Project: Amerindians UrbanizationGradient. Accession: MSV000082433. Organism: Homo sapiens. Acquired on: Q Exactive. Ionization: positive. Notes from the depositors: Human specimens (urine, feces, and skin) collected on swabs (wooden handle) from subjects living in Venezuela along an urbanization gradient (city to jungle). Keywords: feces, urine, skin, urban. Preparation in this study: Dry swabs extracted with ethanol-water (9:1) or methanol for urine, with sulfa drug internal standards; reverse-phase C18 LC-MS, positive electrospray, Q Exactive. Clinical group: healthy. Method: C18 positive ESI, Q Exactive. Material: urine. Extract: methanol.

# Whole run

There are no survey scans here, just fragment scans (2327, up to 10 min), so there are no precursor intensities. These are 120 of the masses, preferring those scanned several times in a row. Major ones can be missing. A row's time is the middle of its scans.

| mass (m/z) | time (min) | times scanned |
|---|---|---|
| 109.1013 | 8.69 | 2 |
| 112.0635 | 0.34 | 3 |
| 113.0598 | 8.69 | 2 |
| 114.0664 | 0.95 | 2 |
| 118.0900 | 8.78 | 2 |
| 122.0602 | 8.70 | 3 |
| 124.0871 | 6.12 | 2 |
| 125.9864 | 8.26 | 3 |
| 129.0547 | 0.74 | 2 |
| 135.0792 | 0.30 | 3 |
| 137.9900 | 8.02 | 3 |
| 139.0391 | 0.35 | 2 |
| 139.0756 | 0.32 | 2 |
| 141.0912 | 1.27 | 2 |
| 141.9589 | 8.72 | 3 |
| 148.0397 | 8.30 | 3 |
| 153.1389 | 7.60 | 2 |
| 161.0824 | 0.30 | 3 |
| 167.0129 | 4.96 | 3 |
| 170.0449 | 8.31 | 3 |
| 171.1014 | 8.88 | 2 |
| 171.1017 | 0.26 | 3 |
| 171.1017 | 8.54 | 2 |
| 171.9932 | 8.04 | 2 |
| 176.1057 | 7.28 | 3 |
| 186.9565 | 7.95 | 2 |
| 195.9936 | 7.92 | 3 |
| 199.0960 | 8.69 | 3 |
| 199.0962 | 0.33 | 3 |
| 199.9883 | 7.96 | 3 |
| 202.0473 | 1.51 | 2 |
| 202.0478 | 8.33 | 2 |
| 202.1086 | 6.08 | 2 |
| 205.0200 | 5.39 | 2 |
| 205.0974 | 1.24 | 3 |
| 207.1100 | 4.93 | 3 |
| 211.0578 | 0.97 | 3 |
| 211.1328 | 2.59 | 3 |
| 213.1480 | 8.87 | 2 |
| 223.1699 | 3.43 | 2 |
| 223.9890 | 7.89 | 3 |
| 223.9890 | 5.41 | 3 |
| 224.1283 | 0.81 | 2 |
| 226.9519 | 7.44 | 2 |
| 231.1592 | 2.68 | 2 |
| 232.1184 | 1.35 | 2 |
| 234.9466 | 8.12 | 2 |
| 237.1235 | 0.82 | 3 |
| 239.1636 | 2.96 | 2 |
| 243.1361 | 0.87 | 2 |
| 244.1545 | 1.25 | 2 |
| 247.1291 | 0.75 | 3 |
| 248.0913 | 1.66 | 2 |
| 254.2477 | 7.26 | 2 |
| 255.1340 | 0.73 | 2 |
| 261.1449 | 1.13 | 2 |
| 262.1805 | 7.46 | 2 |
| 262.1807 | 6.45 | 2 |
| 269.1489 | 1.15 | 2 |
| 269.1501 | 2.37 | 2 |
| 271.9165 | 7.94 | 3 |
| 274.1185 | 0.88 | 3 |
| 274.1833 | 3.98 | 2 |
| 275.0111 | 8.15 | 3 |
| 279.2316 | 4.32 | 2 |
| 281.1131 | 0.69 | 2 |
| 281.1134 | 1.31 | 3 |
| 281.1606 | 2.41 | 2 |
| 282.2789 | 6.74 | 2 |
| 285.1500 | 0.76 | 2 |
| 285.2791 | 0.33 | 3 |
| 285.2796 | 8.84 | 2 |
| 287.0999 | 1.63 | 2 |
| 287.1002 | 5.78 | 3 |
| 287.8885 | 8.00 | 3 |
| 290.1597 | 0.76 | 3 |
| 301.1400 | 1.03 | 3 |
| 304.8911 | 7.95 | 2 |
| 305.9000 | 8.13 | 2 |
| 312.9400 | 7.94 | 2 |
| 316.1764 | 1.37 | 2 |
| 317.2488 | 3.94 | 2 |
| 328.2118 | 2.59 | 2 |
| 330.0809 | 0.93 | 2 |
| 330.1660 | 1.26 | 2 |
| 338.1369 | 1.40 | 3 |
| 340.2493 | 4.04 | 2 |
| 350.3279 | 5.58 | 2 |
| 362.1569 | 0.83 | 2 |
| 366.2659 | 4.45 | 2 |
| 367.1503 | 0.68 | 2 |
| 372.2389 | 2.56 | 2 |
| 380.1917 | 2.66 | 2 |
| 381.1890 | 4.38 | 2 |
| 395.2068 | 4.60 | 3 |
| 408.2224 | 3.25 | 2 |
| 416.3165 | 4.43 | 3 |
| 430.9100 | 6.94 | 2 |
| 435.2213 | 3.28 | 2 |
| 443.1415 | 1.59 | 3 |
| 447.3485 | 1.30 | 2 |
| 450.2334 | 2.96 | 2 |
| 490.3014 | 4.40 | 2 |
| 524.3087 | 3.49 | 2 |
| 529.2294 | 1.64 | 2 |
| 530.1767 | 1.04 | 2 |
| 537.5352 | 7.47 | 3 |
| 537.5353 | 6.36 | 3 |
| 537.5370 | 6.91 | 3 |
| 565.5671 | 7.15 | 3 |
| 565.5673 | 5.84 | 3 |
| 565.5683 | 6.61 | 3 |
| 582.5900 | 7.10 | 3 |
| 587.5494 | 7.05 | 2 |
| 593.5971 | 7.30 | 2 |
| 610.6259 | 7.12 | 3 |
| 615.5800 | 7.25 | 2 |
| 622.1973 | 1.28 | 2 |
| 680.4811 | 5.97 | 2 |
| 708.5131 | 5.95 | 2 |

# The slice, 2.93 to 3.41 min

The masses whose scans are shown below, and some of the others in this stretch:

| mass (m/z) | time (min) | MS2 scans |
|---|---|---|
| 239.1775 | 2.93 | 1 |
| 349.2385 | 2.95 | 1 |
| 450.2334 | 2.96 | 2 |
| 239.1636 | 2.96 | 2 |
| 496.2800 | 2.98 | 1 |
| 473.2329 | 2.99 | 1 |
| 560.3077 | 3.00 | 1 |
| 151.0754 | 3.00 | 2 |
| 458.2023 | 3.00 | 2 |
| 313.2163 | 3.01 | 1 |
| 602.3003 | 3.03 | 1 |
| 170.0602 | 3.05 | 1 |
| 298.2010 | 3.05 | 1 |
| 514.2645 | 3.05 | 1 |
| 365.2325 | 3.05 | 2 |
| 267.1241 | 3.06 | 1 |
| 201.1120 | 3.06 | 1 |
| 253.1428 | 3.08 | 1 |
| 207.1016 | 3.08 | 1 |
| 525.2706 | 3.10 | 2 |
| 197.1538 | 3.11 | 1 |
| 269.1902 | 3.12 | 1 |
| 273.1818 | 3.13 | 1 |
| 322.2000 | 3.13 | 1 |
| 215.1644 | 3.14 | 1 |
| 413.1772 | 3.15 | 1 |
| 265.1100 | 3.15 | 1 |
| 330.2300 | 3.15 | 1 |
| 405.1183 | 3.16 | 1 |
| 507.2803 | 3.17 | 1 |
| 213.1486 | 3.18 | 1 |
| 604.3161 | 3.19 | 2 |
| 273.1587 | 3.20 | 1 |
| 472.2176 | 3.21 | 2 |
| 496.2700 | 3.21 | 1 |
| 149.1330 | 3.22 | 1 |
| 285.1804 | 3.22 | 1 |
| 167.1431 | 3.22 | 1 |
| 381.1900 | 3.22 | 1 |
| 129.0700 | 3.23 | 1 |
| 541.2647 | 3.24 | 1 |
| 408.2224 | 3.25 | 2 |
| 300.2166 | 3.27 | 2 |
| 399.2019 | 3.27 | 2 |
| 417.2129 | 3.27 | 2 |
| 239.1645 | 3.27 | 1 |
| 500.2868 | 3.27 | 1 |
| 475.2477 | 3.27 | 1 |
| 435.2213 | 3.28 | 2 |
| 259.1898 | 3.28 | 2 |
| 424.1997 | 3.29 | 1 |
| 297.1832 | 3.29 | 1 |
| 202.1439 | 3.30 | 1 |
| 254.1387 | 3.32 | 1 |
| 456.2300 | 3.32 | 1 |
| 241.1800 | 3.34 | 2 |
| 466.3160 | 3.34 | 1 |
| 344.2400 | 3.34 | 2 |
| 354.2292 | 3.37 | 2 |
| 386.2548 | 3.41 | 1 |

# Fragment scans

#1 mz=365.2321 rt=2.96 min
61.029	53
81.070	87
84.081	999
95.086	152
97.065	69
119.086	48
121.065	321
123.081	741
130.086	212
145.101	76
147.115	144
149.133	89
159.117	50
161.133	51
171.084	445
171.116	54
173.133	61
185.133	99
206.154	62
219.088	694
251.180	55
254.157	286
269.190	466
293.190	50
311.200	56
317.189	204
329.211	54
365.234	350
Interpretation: Fragments with one fitting formula: 173.133 C13H17+, 171.116 C13H15+, 161.133 C12H17+, 149.133 C11H17+, 145.101 C11H13+, 97.065 C6H9O+, 95.086 C7H11+, 84.081 C5H10N+, 81.070 C6H9+, 61.029 C2H5O2+. Possible markers: 84.081 (lysine or pipecolate immonium). No formula scored well. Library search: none.

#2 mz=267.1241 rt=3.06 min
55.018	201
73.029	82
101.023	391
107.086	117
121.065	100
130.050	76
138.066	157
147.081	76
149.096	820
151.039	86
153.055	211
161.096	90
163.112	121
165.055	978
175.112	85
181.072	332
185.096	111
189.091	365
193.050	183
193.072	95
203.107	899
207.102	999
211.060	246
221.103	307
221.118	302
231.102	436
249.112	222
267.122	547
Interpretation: Ion formula probably C14H19O5+. (p = 0.79).
Assigned peaks:
  55.018 C3H3O+
  73.029 C3H5O2+
  101.023 C4H5O3+
  107.086 C8H11+
  121.065 C8H9O+
  147.081 C10H11O+
  149.096 C10H13O+
  151.039 C8H7O3+
  153.055 C8H9O3+
  161.096 C11H13O+
  163.112 C11H15O+
  165.055 C9H9O3+
  175.112 C12H15O+
  185.096 C13H13O+
  189.091 C12H13O2+
  193.050 C10H9O4+
  203.107 C13H15O2+
  207.102 C12H15O3+
  211.060 C10H11O5+
  221.118 C13H17O3+
  231.102 C14H15O3+
  249.112 C14H17O4+
  267.122 precursor

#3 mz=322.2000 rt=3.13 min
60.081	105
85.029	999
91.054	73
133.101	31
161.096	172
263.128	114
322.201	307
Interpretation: C18H28NO4+; most likely C18H27NO4 as [M+H]+. No structure assigned. (p = 0.84).
Assigned peaks:
  60.081 C3H10N+
  85.029 C4H5O2+
  91.054 C7H7+
  161.096 C11H13O+
  263.128 C15H19O4+
  322.201 precursor

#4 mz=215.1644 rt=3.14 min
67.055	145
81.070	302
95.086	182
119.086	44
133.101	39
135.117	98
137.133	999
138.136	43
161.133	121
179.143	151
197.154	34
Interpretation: C12H23O3+; most likely C12H22O3 as [M+H]+. No structure assigned. (p = 0.92).
Assigned peaks:
  67.055 C5H7+
  81.070 C6H9+
  95.086 C7H11+
  119.086 C9H11+
  135.117 C10H15+
  137.133 C10H17+
  161.133 C12H17+
  179.143 C12H19O+

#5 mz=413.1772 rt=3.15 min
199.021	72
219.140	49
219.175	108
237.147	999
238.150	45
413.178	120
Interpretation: C18H30NaO9+; most likely C18H30O9 as [M+Na]+. No structure assigned. This ion alone may not settle the call. (p = 0.89).
Assigned peaks:
  199.021 C6H8NaO6+
  219.140 C14H19O2+
  219.175 C15H23O+
  237.147 C12H22NaO3+
  413.178 precursor

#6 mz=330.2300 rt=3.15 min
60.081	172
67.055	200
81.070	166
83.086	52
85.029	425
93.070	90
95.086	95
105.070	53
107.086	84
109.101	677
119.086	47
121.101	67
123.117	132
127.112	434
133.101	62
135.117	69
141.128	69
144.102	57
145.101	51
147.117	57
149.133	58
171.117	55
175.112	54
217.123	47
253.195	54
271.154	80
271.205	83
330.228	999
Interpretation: C17H32NO5+; most likely C17H31NO5 as [M+H]+. No structure assigned. (p = 0.90).
Assigned peaks:
  60.081 C3H10N+
  67.055 C5H7+
  81.070 C6H9+
  83.086 C6H11+
  85.029 C4H5O2+
  93.070 C7H9+
  95.086 C7H11+
  105.070 C8H9+
  107.086 C8H11+
  109.101 C8H13+
  119.086 C9H11+
  121.101 C9H13+
  123.117 C9H15+
  127.112 C8H15O+
  133.101 C10H13+
  135.117 C10H15+
  141.128 C9H17O+
  144.102 C7H14NO2+
  145.101 C11H13+
  147.117 C11H15+
  149.133 C11H17+
  171.117 C13H15+
  175.112 C12H15O+
  217.123 C14H17O2+
  271.154 C14H23O5+
  330.228 precursor

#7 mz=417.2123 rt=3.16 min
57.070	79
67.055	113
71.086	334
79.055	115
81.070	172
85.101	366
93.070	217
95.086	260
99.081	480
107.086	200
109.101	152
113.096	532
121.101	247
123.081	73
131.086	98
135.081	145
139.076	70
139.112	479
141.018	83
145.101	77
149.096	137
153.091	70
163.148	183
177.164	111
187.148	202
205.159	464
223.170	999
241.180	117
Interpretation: C20H33O9+; most likely C20H32O9 as [M+H]+. No structure assigned. (p = 0.79).
Assigned peaks:
  57.070 C4H9+
  67.055 C5H7+
  71.086 C5H11+
  79.055 C6H7+
  81.070 C6H9+
  85.101 C6H13+
  93.070 C7H9+
  95.086 C7H11+
  99.081 C6H11O+
  107.086 C8H11+
  109.101 C8H13+
  113.096 C7H13O+
  121.101 C9H13+
  123.081 C8H11O+
  131.086 C10H11+
  135.081 C9H11O+
  139.076 C8H11O2+
  139.112 C9H15O+
  141.018 C6H5O4+
  145.101 C11H13+
  149.096 C10H13O+
  153.091 C9H13O2+
  163.148 C12H19+
  177.164 C13H21+
  187.148 C14H19+
  205.159 C14H21O+
  223.170 C14H23O2+
  241.180 C14H25O3+

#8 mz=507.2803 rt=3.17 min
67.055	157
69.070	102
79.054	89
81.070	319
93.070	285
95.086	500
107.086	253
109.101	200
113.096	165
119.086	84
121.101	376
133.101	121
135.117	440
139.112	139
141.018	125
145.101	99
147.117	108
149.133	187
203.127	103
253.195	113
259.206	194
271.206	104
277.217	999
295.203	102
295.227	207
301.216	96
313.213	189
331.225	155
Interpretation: C24H43O11+; most likely C24H42O11 as [M+H]+. No structure assigned. (p = 0.81).
Assigned peaks:
  67.055 C5H7+
  69.070 C5H9+
  79.054 C6H7+
  81.070 C6H9+
  93.070 C7H9+
  95.086 C7H11+
  107.086 C8H11+
  109.101 C8H13+
  113.096 C7H13O+
  119.086 C9H11+
  121.101 C9H13+
  133.101 C10H13+
  135.117 C10H15+
  139.112 C9H15O+
  141.018 C6H5O4+
  145.101 C11H13+
  147.117 C11H15+
  149.133 C11H17+
  203.127 C10H19O4+
  253.195 C19H25+
  259.206 C18H27O+
  271.206 C19H27O+
  277.217 C18H29O2+
  295.227 C18H31O3+

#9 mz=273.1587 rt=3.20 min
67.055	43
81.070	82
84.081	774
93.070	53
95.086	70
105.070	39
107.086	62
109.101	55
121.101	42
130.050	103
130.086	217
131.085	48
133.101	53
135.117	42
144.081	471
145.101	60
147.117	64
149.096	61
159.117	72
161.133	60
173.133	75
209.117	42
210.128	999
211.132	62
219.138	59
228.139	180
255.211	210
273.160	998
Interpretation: C16H21N2O2+; most likely C16H20N2O2 as [M+H]+. No structure assigned. (p = 0.90).
Assigned peaks:
  67.055 C5H7+
  81.070 C6H9+
  84.081 C5H10N+
  93.070 C7H9+
  95.086 C7H11+
  107.086 C8H11+
  109.101 C8H13+
  121.101 C9H13+
  130.086 C6H12NO2+
  131.085 C10H11+
  133.101 C10H13+
  135.117 C10H15+
  144.081 C10H10N+
  145.101 C11H13+
  147.117 C11H15+
  149.096 C10H13O+
  159.117 C12H15+
  161.133 C12H17+
  173.133 C13H17+
  210.128 C15H16N+
  219.138 C14H19O2+
  228.139 C15H18NO+
  273.160 precursor

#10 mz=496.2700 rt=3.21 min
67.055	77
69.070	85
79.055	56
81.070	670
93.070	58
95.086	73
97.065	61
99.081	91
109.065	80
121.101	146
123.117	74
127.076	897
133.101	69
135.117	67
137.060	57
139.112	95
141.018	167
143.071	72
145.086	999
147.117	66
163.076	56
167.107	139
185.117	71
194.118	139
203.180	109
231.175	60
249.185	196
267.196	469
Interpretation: Ion formula probably C29H38NO6+. (p = 0.53).
Assigned peaks:
  67.055 C5H7+
  69.070 C5H9+
  79.055 C6H7+
  81.070 C6H9+
  93.070 C7H9+
  95.086 C7H11+
  97.065 C6H9O+
  99.081 C6H11O+
  109.065 C7H9O+
  121.101 C9H13+
  123.117 C9H15+
  127.076 C7H11O2+
  133.101 C10H13+
  135.117 C10H15+
  137.060 C8H9O2+
  139.112 C9H15O+
  141.018 C6H5O4+
  143.071 C7H11O3+
  145.086 C7H13O3+
  147.117 C11H15+
  163.076 C10H11O2+
  167.107 C10H15O2+
  185.117 C10H17O3+
  194.118 C11H16NO2+
  203.180 C15H23+
  231.175 C16H23O+
  249.185 C16H25O2+
  267.196 C16H27O3+

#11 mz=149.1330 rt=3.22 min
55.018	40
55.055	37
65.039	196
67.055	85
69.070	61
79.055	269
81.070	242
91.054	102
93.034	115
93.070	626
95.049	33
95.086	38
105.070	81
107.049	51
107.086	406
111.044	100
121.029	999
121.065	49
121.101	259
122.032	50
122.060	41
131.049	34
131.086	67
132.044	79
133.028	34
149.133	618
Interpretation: The ion is C11H17+. (p = 1.00).
Assigned peaks:
  65.039 C5H5+
  67.055 C5H7+
  69.070 C5H9+
  79.055 C6H7+
  81.070 C6H9+
  91.054 C7H7+
  93.070 C7H9+
  105.070 C8H9+
  107.086 C8H11+
  121.101 C9H13+
  149.133 precursor

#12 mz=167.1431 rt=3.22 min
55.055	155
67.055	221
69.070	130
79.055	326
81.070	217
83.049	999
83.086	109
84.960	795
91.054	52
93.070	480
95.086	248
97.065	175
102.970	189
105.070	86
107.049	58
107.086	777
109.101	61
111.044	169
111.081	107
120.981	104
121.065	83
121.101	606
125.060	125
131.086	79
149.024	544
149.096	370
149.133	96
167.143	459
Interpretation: C11H19O+; most likely C11H18O as [M+H]+. No structure assigned. (p = 0.78).
Assigned peaks:
  55.055 C4H7+
  67.055 C5H7+
  69.070 C5H9+
  79.055 C6H7+
  81.070 C6H9+
  83.049 C5H7O+
  83.086 C6H11+
  91.054 C7H7+
  93.070 C7H9+
  95.086 C7H11+
  97.065 C6H9O+
  105.070 C8H9+
  107.086 C8H11+
  109.101 C8H13+
  111.081 C7H11O+
  121.101 C9H13+
  149.133 C11H17+
  167.143 precursor
Chance of each structure for C11H18O [M+H]+:
  Nopol, CC1(C)C2CC=C(CCO)C1C2 11%
  none of these 89%

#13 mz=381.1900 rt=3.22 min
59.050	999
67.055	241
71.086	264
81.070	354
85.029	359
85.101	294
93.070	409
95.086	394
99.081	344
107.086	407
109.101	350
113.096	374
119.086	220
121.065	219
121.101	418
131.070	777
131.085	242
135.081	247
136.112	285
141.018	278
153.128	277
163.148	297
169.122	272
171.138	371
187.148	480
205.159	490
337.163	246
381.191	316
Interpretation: Ion formula probably C20H29O7+. (p = 0.53).
Assigned peaks:
  59.050 C3H7O+
  67.055 C5H7+
  71.086 C5H11+
  81.070 C6H9+
  85.029 C4H5O2+
  85.101 C6H13+
  93.070 C7H9+
  95.086 C7H11+
  99.081 C6H11O+
  107.086 C8H11+
  109.101 C8H13+
  113.096 C7H13O+
  119.086 C9H11+
  121.065 C8H9O+
  121.101 C9H13+
  131.070 C6H11O3+
  131.085 C10H11+
  135.081 C9H11O+
  141.018 C6H5O4+
  153.128 C10H17O+
  163.148 C12H19+
  169.122 C10H17O2+
  171.138 C10H19O2+
  187.148 C14H19+
  205.159 C14H21O+
  381.191 precursor

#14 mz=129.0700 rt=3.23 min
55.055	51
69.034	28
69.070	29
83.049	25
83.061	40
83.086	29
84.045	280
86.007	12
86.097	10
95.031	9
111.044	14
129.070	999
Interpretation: Ion formula probably C10H9+.

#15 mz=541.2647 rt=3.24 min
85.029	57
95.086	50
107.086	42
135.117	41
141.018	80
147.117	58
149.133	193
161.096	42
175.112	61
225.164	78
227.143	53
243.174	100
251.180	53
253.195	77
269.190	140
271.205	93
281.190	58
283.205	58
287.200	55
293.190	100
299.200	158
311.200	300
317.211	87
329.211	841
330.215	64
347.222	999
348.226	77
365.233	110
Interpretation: Tentatively CC12CCC(OC3OC(C(=O)O)C(O)C(O)C3O)CC1CCC1C2C(=O)CC2(C)C1CCC2(O)C(=O)CO or a related isomer (C27H40O11, [M+H]+). (p = 0.52).
Assigned peaks:
  85.029 C4H5O2+
  95.086 C7H11+
  107.086 C8H11+
  135.117 C10H15+
  141.018 C6H5O4+
  147.117 C11H15+
  149.133 C11H17+
  161.096 C11H13O+
  175.112 C12H15O+
  225.164 C17H21+
  227.143 C16H19O+
  243.174 C17H23O+
  251.180 C19H23+
  253.195 C19H25+
  269.190 C19H25O+
  271.205 C19H27O+
  281.190 C20H25O+
  283.205 C20H27O+
  287.200 C19H27O2+
  293.190 C21H25O+
  299.200 C20H27O2+
  311.200 C21H27O2+
  317.211 C20H29O3+
  329.211 C21H29O3+
  347.222 C21H31O4+
  365.233 C21H33O5+
Chance of each structure for C27H40O11 [M+H]+:
  CC12CCC(OC3OC(C(=O)O)C(O)C(O)C3O)CC1CCC1C2C(=O)CC2(C)C1CCC2(O)C(=O)CO 33%
  CC12CCC(O)CC1CCC1C2C(=O)CC2(C)C1CCC2(O)C(=O)COC1OC(C(=O)O)C(O)C(O)C1O 23%
  none of these 44%

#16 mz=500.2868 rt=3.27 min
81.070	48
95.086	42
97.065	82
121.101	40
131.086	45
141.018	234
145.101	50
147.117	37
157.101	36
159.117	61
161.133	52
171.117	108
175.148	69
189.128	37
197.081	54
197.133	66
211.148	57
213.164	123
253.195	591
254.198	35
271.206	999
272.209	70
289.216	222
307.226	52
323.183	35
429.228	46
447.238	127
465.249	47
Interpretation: Tentatively 11-beta-hydroxyandrosterone-3-glucuronide, CC12CC(O)C3C(CCC4CC(OC5OC(C(=O)O)C(O)C(O)C5O)CCC43C)C1CCC2=O or a related isomer (C25H38O9, [M+NH4]+). (p = 0.51). Class: Steroids and steroid derivatives.
Assigned peaks:
  81.070 C6H9+
  95.086 C7H11+
  97.065 C6H9O+
  121.101 C9H13+
  131.086 C10H11+
  141.018 C6H5O4+
  145.101 C11H13+
  159.117 C12H15+
  161.133 C12H17+
  171.117 C13H15+
  175.148 C13H19+
  197.081 C10H13O4+
  197.133 C15H17+
  211.148 C16H19+
  213.164 C16H21+
  253.195 C19H25+
  271.206 C19H27O+
  289.216 C19H29O2+
  307.226 C19H31O3+
  429.228 C25H33O6+
  447.238 C25H35O7+
  465.249 C25H37O8+
Chance of each structure for C25H38O9 [M+NH4]+:
  11-beta-hydroxyandrosterone-3-glucuronide, CC12CC(O)C3C(CCC4CC(OC5OC(C(=O)O)C(O)C(O)C5O)CCC43C)C1CCC2=O 41%
  CC12CCC3C(CCC4CC(OC5OC(C(=O)O)C(O)C(O)C5O)CC(O)C43C)C1CCC2=O 7%
  none of these 52%

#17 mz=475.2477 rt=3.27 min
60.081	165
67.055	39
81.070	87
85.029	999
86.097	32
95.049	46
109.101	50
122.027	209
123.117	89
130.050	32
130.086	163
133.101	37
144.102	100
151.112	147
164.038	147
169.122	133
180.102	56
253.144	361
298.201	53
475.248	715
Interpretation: C22H39N2O7S+; most likely C22H38N2O7S as [M+H]+. No structure assigned. (p = 0.79).
Assigned peaks:
  60.081 C3H10N+
  81.070 C6H9+
  85.029 C4H5O2+
  95.049 C6H7O+
  109.101 C8H13+
  122.027 C3H8NO2S+
  123.117 C9H15+
  130.086 C6H12NO2+
  144.102 C7H14NO2+
  151.112 C10H15O+
  164.038 C5H10NO3S+
  169.122 C10H17O2+
  180.102 C10H14NO2+
  253.144 C14H21O4+
  298.201 C16H28NO4+
  475.248 precursor
Chance of each structure for C22H38N2O7S [M+H]+:
  CCCCCC=CC(CC(=O)OC(CC(=O)[O-])C[N+](C)(C)C)SCC(NC(C)=O)C(=O)O (in silico) 15%
  none of these 85%

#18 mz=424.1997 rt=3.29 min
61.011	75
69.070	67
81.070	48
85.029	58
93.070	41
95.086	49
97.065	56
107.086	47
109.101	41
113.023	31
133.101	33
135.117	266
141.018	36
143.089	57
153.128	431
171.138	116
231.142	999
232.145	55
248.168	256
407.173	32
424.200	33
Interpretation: Neutral losses: C6H8O6 to 248.168. Tentative formulas, best first: C18H34NO8S+ 0.59. If right, neutral C18H30O8S, [M+NH4]+. If C18H34NO8S+: assigned product ions: 248.168 C12H26NO2S+, 231.142 C12H23O2S+, 171.138 C10H19O2+, 153.128 C10H17O+, 143.089 C8H15S+, 135.117 C10H15+, 109.101 C8H13+, 107.086 C8H11+, 97.065 C6H9O+, 95.086 C7H11+, 93.070 C7H9+, 85.029 C4H5O2+, 81.070 C6H9+, 69.070 C5H9+, 61.011 C2H5S+. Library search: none.

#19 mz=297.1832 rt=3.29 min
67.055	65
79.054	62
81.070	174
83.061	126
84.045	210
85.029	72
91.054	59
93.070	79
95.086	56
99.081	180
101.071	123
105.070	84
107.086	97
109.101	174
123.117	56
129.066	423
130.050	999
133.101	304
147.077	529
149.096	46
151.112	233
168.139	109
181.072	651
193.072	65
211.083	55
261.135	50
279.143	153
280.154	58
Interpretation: C15H25N2O4+; most likely C15H24N2O4 as [M+H]+. No structure assigned. (p = 0.81). Class: Carboxylic acids and derivatives.
Assigned peaks:
  67.055 C5H7+
  79.054 C6H7+
  81.070 C6H9+
  83.061 C4H7N2+
  84.045 C4H6NO+
  85.029 C4H5O2+
  91.054 C7H7+
  93.070 C7H9+
  95.086 C7H11+
  99.081 C6H11O+
  101.071 C4H9N2O+
  105.070 C8H9+
  107.086 C8H11+
  109.101 C8H13+
  123.117 C9H15+
  129.066 C5H9N2O2+
  130.050 C5H8NO3+
  133.101 C10H13+
  147.077 C5H11N2O3+
  149.096 C10H13O+
  151.112 C10H15O+
  168.139 C10H18NO+
  280.154 C15H22NO4+

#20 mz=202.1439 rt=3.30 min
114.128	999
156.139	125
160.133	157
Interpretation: Likely N-Acetylaminooctanoic acid, CCCCCCC(NC(C)=O)C(=O)O (C10H19NO3, [M+H]+). (p = 0.73).
Assigned peaks:
  114.128 C7H16N+
  156.139 C9H18NO+
  160.133 C8H18NO2+
Chance of each structure for C10H19NO3 [M+H]+:
  N-Acetylaminooctanoic acid, CCCCCCC(NC(C)=O)C(=O)O 73%
  none of these 27%

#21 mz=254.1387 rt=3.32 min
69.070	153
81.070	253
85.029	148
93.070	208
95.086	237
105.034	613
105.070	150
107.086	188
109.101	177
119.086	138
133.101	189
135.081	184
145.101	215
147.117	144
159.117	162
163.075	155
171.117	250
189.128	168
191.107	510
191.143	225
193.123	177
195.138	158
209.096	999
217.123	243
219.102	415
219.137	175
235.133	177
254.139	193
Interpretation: C13H20NO4+; most likely C13H16O4 as [M+NH4]+. No structure assigned. (p = 0.78).
Assigned peaks:
  69.070 C5H9+
  81.070 C6H9+
  85.029 C4H5O2+
  93.070 C7H9+
  95.086 C7H11+
  105.034 C7H5O+
  105.070 C8H9+
  107.086 C8H11+
  109.101 C8H13+
  119.086 C9H11+
  133.101 C10H13+
  135.081 C9H11O+
  145.101 C11H13+
  147.117 C11H15+
  159.117 C12H15+
  163.075 C10H11O2+
  191.107 C12H15O2+
  193.123 C12H17O2+
  195.138 C12H19O2+
  219.102 C13H15O3+
  254.139 precursor

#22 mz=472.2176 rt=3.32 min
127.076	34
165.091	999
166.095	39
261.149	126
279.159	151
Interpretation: [M+NH4]+ of C22H30O10; probably alpha-CEHC glucuronide, Cc1c(C)c2c(c(C)c1OC1OC(C(=O)O)C(O)C(O)C1O)CCC(C)(CCC(=O)O)O2 or a near isomer. (p = 0.86).
Assigned peaks:
  165.091 C10H13O2+
  261.149 C16H21O3+
  279.159 C16H23O4+
Chance of each structure for C22H30O10 [M+NH4]+:
  alpha-CEHC glucuronide, Cc1c(C)c2c(c(C)c1OC1OC(C(=O)O)C(O)C(O)C1O)CCC(C)(CCC(=O)O)O2 36%
  none of these 64%

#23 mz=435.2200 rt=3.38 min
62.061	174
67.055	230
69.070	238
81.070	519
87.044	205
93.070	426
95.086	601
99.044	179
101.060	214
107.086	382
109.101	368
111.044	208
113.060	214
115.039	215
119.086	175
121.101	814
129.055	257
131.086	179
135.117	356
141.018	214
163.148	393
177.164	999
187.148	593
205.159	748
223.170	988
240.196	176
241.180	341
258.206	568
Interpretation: Fragments with one fitting formula: 163.148 C12H19+, 135.117 C10H15+, 131.086 C10H11+, 121.101 C9H13+, 119.086 C9H11+, 115.039 C5H7O3+, 109.101 C8H13+, 107.086 C8H11+, 95.086 C7H11+, 93.070 C7H9+, 87.044 C4H7O2+, 81.070 C6H9+, 69.070 C5H9+, 67.055 C5H7+, 62.061 C2H8NO+. No formula scored well. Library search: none.

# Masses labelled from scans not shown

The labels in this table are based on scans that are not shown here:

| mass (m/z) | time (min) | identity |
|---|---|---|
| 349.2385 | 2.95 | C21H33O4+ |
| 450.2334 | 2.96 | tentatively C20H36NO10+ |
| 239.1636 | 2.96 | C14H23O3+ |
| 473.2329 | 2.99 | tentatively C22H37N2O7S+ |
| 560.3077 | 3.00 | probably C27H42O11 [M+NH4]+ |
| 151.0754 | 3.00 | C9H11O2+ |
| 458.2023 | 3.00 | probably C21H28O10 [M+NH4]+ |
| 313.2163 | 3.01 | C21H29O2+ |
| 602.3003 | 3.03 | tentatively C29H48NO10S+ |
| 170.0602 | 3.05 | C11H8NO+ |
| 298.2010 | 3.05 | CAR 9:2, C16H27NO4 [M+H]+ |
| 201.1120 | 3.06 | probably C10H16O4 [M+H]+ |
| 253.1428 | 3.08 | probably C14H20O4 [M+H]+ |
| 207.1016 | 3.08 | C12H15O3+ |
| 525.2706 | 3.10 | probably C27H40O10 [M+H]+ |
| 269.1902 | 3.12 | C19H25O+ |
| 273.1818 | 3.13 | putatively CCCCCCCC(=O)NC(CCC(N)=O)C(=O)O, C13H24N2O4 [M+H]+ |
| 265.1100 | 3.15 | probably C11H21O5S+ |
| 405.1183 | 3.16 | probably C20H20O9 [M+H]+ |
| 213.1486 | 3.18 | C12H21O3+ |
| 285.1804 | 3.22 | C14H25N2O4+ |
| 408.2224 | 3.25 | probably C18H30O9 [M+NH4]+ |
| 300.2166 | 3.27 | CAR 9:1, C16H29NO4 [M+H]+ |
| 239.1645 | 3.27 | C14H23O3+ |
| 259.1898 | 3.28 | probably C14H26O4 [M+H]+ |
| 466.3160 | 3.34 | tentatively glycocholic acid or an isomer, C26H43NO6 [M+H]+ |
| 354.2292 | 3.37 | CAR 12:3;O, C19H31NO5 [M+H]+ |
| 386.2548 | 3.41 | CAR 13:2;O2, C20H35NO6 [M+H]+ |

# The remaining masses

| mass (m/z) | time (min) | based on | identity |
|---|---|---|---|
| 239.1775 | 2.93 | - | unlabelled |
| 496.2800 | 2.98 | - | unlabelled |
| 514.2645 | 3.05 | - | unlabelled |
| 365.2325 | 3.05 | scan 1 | unlabelled |
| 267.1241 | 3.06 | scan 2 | tentatively C14H19O5+ |
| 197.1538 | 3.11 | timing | probably [M+H-H2O]+ of the molecule that gives 215.1644 (C12H22O3) |
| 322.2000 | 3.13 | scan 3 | probably C18H27NO4 [M+H]+ |
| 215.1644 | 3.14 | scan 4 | probably C12H22O3 [M+H]+ |
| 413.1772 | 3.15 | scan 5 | probably C18H30O9 [M+Na]+ |
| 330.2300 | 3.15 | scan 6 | probably C17H31NO5 [M+H]+ |
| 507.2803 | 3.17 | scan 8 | probably C24H42O11 [M+H]+ |
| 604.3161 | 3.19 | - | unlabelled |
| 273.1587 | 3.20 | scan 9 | probably C16H20N2O2 [M+H]+ |
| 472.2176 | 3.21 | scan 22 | likely alpha-CEHC glucuronide or an isomer, C22H30O10 [M+NH4]+ |
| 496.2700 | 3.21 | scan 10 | tentatively C29H38NO6+ |
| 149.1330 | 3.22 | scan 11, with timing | probably [M+H-H2O]+ of the molecule that gives 167.1431 (C11H18O) |
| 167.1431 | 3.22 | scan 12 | probably C11H18O [M+H]+ |
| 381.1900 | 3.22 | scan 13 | tentatively C20H29O7+ |
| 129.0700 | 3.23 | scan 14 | tentatively C10H9+ |
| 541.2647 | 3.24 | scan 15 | tentatively CC12CCC(OC3OC(C(=O)O)C(O)C(O)C3O)CC1CCC1C2C(=O)CC2(C)C1CCC2(O)C(=O)CO or an isomer, C27H40O11 [M+H]+ |
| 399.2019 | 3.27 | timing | probably [M+H-H2O]+ of the molecule that gives 417.2129 (C20H32O9) |
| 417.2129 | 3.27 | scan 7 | probably C20H32O9 [M+H]+ |
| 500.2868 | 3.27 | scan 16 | tentatively 11-beta-hydroxyandrosterone-3-glucuronide or an isomer, C25H38O9 [M+NH4]+ |
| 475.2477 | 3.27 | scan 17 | probably C22H38N2O7S [M+H]+ |
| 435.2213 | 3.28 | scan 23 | unlabelled |
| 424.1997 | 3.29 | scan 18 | unlabelled |
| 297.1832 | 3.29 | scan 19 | probably C15H24N2O4 [M+H]+ |
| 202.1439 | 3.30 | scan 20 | likely N-Acetylaminooctanoic acid, C10H19NO3 [M+H]+ |
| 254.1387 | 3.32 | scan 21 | probably C13H16O4 [M+NH4]+ |
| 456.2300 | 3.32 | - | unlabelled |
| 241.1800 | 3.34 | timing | probably [M+H-H2O]+ of the molecule that gives 259.1898 (C14H26O4) |
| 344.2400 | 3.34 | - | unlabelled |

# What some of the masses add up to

- At 3.14 min, 2 masses probably come from one molecule, C12H22O3: 215.1644 [M+H]+ and 197.1538 [M+H-H2O]+.
- At 3.22 min, 2 masses probably come from one molecule, C11H18O: 167.1431 [M+H]+ and 149.1330 [M+H-H2O]+.
- At 3.27 min, 2 masses probably come from one molecule, C20H32O9: 417.2129 [M+H]+ and 399.2019 [M+H-H2O]+.
- At 3.28 min, 2 masses probably come from one molecule, C14H26O4: 259.1898 [M+H]+ and 241.1800 [M+H-H2O]+.